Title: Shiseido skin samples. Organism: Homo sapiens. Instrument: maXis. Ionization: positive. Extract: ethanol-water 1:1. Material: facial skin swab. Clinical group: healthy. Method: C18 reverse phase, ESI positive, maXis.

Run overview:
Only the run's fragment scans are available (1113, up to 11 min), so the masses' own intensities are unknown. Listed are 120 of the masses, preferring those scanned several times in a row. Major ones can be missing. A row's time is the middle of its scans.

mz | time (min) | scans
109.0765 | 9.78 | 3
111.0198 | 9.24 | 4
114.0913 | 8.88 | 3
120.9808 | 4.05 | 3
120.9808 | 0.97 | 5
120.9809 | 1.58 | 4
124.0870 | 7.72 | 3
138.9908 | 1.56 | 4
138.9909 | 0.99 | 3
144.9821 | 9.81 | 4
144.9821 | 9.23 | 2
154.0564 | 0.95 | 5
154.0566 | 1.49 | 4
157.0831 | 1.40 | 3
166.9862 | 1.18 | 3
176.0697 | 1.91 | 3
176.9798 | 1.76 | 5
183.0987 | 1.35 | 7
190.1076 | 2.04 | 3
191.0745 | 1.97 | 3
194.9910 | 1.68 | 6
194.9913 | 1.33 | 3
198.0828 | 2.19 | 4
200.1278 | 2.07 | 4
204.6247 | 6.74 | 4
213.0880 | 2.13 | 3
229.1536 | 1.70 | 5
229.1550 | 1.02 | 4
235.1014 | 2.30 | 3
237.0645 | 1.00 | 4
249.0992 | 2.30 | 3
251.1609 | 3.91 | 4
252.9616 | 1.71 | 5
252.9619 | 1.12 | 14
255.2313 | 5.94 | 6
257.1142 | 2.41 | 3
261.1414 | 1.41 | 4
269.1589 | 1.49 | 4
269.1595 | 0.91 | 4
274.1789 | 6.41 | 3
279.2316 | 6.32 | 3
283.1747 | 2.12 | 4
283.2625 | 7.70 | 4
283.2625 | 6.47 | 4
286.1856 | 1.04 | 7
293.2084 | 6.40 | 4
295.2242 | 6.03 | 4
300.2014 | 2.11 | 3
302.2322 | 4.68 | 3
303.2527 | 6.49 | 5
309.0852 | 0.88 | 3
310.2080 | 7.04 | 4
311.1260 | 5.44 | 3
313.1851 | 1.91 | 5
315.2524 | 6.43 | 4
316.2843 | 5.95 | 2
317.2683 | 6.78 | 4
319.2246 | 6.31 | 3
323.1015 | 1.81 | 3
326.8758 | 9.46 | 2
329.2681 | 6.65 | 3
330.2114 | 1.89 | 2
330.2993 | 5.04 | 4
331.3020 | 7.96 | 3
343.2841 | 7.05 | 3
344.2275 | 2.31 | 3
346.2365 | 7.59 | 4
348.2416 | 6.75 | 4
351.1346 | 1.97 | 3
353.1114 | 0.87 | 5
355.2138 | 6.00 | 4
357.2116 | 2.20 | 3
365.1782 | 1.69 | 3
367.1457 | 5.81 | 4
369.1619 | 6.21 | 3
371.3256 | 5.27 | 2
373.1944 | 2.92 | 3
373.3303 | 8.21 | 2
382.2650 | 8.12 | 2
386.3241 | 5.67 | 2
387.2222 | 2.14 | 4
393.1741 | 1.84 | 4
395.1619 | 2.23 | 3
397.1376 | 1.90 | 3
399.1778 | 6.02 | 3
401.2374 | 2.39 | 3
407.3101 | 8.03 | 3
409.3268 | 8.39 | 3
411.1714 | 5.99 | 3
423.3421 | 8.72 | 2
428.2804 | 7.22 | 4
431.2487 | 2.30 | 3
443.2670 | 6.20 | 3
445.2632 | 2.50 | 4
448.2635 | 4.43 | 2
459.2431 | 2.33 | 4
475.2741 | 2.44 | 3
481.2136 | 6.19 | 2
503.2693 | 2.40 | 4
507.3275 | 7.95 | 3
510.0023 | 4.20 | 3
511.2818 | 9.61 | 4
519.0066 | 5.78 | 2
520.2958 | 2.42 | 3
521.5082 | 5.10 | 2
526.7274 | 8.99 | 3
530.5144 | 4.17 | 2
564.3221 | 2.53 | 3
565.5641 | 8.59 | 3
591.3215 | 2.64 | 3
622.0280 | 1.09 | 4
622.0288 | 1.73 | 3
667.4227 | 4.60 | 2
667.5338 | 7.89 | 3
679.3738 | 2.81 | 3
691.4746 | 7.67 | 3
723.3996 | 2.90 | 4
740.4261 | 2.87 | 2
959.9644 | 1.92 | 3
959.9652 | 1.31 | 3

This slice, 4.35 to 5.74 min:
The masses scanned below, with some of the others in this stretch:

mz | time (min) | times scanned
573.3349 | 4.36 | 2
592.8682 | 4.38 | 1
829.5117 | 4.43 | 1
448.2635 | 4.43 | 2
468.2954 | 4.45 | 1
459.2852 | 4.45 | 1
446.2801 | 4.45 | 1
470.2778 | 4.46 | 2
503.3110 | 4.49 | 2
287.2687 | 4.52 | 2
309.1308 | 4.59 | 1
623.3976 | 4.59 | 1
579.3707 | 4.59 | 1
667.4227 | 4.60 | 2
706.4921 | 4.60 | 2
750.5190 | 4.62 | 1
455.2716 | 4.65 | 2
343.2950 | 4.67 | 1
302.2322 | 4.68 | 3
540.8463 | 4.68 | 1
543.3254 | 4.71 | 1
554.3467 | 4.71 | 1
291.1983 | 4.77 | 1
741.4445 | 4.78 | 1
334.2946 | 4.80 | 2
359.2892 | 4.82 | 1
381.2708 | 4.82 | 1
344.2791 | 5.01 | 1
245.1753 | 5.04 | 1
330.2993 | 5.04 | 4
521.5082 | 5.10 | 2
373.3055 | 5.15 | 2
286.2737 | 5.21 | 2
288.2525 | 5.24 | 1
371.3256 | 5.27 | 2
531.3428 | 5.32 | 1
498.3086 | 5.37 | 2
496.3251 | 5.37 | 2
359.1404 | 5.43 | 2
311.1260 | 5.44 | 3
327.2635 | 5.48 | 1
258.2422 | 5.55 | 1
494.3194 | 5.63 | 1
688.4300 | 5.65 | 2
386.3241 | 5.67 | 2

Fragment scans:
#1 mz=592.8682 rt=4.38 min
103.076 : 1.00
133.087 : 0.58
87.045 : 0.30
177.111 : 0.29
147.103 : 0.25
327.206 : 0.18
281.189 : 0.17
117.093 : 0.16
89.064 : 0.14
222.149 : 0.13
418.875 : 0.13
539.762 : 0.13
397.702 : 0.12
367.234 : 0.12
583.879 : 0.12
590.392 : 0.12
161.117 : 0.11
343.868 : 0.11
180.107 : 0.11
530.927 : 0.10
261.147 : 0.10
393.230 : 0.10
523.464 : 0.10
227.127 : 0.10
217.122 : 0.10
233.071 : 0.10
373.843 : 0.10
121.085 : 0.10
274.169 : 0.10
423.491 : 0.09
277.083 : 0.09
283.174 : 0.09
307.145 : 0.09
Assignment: Small ions: 121.085 C5H13O3+, 87.045 C4H7O2+.

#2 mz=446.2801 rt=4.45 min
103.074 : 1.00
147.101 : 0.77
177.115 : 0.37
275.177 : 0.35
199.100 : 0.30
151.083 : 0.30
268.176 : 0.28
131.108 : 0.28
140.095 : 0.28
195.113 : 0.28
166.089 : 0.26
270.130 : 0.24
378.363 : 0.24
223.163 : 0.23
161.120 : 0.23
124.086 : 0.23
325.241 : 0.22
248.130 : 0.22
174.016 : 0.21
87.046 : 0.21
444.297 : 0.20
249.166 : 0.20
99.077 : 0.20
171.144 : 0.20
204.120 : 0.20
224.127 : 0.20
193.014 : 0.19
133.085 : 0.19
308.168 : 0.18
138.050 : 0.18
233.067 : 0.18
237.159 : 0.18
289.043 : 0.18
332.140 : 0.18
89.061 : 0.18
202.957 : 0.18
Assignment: Small ions: 89.061 C4H9O2+, 87.046 C4H7O2+.

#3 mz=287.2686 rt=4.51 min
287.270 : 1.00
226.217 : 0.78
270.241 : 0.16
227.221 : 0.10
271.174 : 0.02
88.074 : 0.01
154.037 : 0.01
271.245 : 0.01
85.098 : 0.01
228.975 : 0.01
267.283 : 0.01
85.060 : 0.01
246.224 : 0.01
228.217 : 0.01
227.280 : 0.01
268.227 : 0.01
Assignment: Likely formula C16H34N2O2 ([M+H]+, ion C16H35N2O2+).
Candidates for C16H34N2O2 [M+H]+, with the chance of each:
N-[2-(2-hydroxyethylamino)ethyl]dodecanamide, CCCCCCCCCCCC(=O)NCCNCCO: 0.47
N-(2-aminoethyl)-N-(2-hydroxyethyl)dodecanamide, CCCCCCCCCCCC(=O)N(CCN)CCO: 0.05
other: 0.48
Annotated peaks:
226.217 C14H28NO+
270.241 C16H32NO2+
287.270 C16H35N2O2+ precursor

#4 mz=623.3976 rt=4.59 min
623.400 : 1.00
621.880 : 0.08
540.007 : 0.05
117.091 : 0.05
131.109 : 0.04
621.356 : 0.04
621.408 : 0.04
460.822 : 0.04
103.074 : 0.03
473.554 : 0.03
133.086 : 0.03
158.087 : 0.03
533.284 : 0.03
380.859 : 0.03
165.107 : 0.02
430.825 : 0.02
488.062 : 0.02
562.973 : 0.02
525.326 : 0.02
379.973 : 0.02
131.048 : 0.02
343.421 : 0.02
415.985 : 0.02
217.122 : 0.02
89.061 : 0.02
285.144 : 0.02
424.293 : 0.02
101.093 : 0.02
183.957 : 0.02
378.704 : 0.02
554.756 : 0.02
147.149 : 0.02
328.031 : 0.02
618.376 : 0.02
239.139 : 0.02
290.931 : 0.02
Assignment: Small ions: 147.149 C7H19N2O+, 131.109 C7H15O2+, 89.061 C4H9O2+.

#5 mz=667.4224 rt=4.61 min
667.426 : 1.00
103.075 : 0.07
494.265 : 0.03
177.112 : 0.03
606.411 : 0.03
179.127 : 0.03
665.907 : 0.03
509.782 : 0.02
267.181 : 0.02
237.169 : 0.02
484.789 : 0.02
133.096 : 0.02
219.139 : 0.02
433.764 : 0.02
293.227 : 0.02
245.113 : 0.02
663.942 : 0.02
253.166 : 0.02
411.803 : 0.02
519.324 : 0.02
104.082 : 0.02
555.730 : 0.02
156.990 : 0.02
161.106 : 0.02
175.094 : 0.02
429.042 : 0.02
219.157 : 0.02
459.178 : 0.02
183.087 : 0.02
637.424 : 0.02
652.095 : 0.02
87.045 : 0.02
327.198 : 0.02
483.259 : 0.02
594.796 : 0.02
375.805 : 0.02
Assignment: Small ions: 133.096 C5H13N2O2+, 104.082 C3H10N3O+, 87.045 C4H7O2+.

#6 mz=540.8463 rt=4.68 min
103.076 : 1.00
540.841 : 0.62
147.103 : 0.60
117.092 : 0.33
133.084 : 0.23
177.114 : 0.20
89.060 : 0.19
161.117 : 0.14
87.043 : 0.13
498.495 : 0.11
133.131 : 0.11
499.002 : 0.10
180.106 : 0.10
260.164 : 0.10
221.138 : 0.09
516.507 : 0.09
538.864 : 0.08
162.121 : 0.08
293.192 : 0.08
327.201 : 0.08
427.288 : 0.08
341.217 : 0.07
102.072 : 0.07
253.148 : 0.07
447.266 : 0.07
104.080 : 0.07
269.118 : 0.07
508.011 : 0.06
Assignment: Small ions: 89.060 C4H9O2+, 87.043 C4H7O2+.

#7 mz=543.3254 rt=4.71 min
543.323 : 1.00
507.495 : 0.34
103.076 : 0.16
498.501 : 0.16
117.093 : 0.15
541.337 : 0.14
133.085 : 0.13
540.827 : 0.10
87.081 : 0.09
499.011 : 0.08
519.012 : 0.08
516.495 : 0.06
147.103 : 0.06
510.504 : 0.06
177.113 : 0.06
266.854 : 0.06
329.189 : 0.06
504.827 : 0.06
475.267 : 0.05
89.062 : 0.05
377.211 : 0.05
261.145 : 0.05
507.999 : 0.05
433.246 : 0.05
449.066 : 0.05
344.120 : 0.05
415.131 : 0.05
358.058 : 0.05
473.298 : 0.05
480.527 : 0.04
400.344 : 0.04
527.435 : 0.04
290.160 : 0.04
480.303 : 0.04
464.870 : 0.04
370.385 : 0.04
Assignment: Neutral losses: C5H8 to 475.267. Small ions: 117.093 C6H13O2+, 89.062 C4H9O2+.

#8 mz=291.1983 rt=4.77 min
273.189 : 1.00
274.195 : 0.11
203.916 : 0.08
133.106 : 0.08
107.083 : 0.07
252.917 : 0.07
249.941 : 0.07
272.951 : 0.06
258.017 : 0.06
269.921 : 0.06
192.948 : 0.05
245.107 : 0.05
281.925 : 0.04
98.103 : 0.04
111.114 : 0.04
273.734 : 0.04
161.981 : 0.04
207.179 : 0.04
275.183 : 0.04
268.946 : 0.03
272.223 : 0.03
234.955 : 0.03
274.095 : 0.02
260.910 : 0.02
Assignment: Likely formula C15H30O3S ([M+H]+, ion C15H31O3S+). This scan alone may not settle the call.
Annotated peaks:
133.106 C7H17S+
273.189 C15H29O2S+

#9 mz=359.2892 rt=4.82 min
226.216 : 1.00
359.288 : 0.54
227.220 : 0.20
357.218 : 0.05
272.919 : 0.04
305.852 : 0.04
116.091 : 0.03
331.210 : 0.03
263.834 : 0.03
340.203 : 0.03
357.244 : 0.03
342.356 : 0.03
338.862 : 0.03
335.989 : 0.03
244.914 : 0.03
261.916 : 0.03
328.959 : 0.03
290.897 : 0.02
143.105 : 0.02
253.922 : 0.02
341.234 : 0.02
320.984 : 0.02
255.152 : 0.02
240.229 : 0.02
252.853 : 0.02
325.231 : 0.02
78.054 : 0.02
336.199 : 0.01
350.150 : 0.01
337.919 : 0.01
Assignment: Ion formula C19H39N2O4+; adduct and structure open. This scan alone may not settle the call.
Candidates for C19H38N2O4 [M+H]+, with the chance of each:
CCCCCCCCCCCC(=O)NCCN(CCO)CCC(=O)O: 0.07
CCCCCCCCCCCC(=O)NCCN(CCO)C(C)C(=O)O: 0.03
other: 0.90
Annotated peaks:
226.216 C14H28NO+
359.288 C19H39N2O4+ precursor

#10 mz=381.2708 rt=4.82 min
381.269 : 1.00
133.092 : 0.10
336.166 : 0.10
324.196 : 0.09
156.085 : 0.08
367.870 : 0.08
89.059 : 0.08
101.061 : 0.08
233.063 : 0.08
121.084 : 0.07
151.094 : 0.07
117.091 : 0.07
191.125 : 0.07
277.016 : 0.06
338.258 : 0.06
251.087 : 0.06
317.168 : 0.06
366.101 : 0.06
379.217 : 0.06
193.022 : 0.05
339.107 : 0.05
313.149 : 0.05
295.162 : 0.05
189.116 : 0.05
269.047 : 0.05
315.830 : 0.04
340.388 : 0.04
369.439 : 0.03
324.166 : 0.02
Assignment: Tentative composition C19H38N2NaO4+. Another ion of the same compound would help confirm this.

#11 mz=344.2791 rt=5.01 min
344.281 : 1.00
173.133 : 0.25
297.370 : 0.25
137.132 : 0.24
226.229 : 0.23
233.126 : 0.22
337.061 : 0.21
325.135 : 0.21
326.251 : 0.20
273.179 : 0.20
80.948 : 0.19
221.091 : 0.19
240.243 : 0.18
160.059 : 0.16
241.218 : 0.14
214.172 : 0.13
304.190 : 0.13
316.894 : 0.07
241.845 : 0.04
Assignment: Ion formula C19H38NO4+; adduct and structure open. This scan alone may not settle the call.

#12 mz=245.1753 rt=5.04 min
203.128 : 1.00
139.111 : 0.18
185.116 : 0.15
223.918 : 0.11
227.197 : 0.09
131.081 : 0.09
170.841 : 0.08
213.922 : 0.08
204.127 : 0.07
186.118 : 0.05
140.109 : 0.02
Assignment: Neutral losses: C3H6 to 203.128. Formula candidates: C13H25O4+ 0.45.

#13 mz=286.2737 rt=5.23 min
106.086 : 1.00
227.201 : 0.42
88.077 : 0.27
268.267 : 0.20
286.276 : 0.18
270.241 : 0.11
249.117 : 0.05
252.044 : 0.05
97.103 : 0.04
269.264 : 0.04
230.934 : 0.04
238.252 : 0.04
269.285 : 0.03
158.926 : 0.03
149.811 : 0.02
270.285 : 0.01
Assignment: Ion formula C17H36NO2+; adduct and structure open.
Candidates for C17H35NO2 [M+H]+, with the chance of each:
2-[2-hydroxyethyl(tridec-1-enyl)amino]ethanol, CCCCCCCCCCCC=CN(CCO)CCO: 0.23
other: 0.77
Annotated peaks:
88.077 C4H10NO+
97.103 C7H13+
106.086 C4H12NO2+
227.201 C14H27O2+
268.267 C17H34NO+
270.241 C16H32NO2+
286.276 C17H36NO2+ precursor

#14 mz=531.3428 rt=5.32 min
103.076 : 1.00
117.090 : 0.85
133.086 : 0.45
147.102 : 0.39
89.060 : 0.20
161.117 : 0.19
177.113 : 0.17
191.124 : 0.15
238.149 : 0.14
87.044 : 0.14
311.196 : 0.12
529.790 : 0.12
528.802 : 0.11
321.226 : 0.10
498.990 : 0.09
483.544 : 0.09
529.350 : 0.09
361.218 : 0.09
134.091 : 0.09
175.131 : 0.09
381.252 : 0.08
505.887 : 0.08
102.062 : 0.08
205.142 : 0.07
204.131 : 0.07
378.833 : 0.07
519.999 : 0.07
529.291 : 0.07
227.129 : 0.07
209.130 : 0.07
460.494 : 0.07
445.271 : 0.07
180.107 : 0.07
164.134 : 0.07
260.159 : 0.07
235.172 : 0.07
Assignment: Small ions: 89.060 C4H9O2+, 87.044 C4H7O2+.

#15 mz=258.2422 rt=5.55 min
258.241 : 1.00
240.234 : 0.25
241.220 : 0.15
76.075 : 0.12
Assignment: Likely formula C15H31NO2 ([M+H]+, ion C15H32NO2+). Likely class: Fatty Acyls.
Candidates for C15H31NO2 [M+H]+, with the chance of each:
Lauric isopropanolamide, CCCCCCCCCCCC(=O)NCC(C)O: 0.14
N-(3-hydroxypropyl)dodecanamide, CCCCCCCCCCCC(=O)NCCCO: 0.03
other: 0.83
Annotated peaks:
76.075 C3H10NO+
240.234 C15H30NO+
258.241 C15H32NO2+ precursor

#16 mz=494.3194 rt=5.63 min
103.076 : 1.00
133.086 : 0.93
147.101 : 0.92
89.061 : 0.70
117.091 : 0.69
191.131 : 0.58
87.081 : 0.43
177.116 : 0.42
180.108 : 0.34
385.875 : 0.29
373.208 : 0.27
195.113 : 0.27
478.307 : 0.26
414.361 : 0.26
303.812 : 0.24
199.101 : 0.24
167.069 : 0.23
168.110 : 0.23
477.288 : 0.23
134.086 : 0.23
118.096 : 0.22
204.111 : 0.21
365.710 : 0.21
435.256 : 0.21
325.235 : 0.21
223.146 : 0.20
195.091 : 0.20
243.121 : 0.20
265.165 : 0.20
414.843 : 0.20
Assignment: Small ions: 89.061 C4H9O2+. Formula candidates: C24H49NO7P+ 0.09.

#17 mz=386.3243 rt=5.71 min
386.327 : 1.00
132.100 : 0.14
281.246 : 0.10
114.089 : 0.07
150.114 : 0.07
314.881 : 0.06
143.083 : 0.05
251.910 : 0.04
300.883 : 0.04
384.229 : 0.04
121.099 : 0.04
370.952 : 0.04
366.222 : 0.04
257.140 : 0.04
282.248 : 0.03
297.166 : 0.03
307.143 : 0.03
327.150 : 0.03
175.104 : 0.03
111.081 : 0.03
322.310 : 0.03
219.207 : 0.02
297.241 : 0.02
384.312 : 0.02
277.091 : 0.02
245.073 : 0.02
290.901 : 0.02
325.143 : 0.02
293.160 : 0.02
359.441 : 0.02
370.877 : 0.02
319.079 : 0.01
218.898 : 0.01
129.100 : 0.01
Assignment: Tentative composition C22H44NO4+. This scan alone may not settle the call.

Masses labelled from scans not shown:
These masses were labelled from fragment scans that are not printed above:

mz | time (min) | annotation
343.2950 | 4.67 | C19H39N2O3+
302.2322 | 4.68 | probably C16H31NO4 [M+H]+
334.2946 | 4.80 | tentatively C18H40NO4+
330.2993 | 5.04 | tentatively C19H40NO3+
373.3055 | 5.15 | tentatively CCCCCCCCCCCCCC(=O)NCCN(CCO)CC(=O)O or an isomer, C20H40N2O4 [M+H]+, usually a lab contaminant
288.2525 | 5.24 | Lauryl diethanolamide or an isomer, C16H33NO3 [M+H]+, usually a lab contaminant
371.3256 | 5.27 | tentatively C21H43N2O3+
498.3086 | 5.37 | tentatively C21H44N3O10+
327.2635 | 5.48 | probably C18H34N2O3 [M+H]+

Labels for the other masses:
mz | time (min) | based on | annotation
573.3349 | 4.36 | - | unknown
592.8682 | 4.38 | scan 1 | unknown
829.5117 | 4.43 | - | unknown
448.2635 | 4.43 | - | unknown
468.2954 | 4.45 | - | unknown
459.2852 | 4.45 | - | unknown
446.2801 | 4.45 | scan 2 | unknown
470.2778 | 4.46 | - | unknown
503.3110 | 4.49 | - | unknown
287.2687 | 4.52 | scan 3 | probably C16H34N2O2 [M+H]+
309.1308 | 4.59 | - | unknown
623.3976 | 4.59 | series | likely an ethoxylated polymer, one of a series 44.026 Da apart in neutral mass
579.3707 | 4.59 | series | likely an ethoxylated polymer, one of a series 44.026 Da apart in neutral mass
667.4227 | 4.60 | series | likely an ethoxylated polymer, one of a series 44.026 Da apart in neutral mass
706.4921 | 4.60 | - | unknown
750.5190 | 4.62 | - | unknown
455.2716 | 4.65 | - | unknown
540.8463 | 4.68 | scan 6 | unknown
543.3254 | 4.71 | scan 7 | unknown
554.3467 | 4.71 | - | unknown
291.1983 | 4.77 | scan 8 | probably C15H30O3S [M+H]+
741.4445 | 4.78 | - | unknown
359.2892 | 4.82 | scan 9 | probably C19H39N2O4+
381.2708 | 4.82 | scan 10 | tentatively C19H38N2NaO4+
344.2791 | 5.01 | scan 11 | probably C19H38NO4+
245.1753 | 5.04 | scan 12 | unknown
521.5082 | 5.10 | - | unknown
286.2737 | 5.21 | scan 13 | C17H36NO2+
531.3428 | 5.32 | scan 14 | unknown
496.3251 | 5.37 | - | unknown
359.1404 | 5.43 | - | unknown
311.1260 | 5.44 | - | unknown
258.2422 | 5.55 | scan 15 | probably C15H31NO2 [M+H]+
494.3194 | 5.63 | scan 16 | unknown
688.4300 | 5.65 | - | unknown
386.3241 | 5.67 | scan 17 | tentatively C22H44NO4+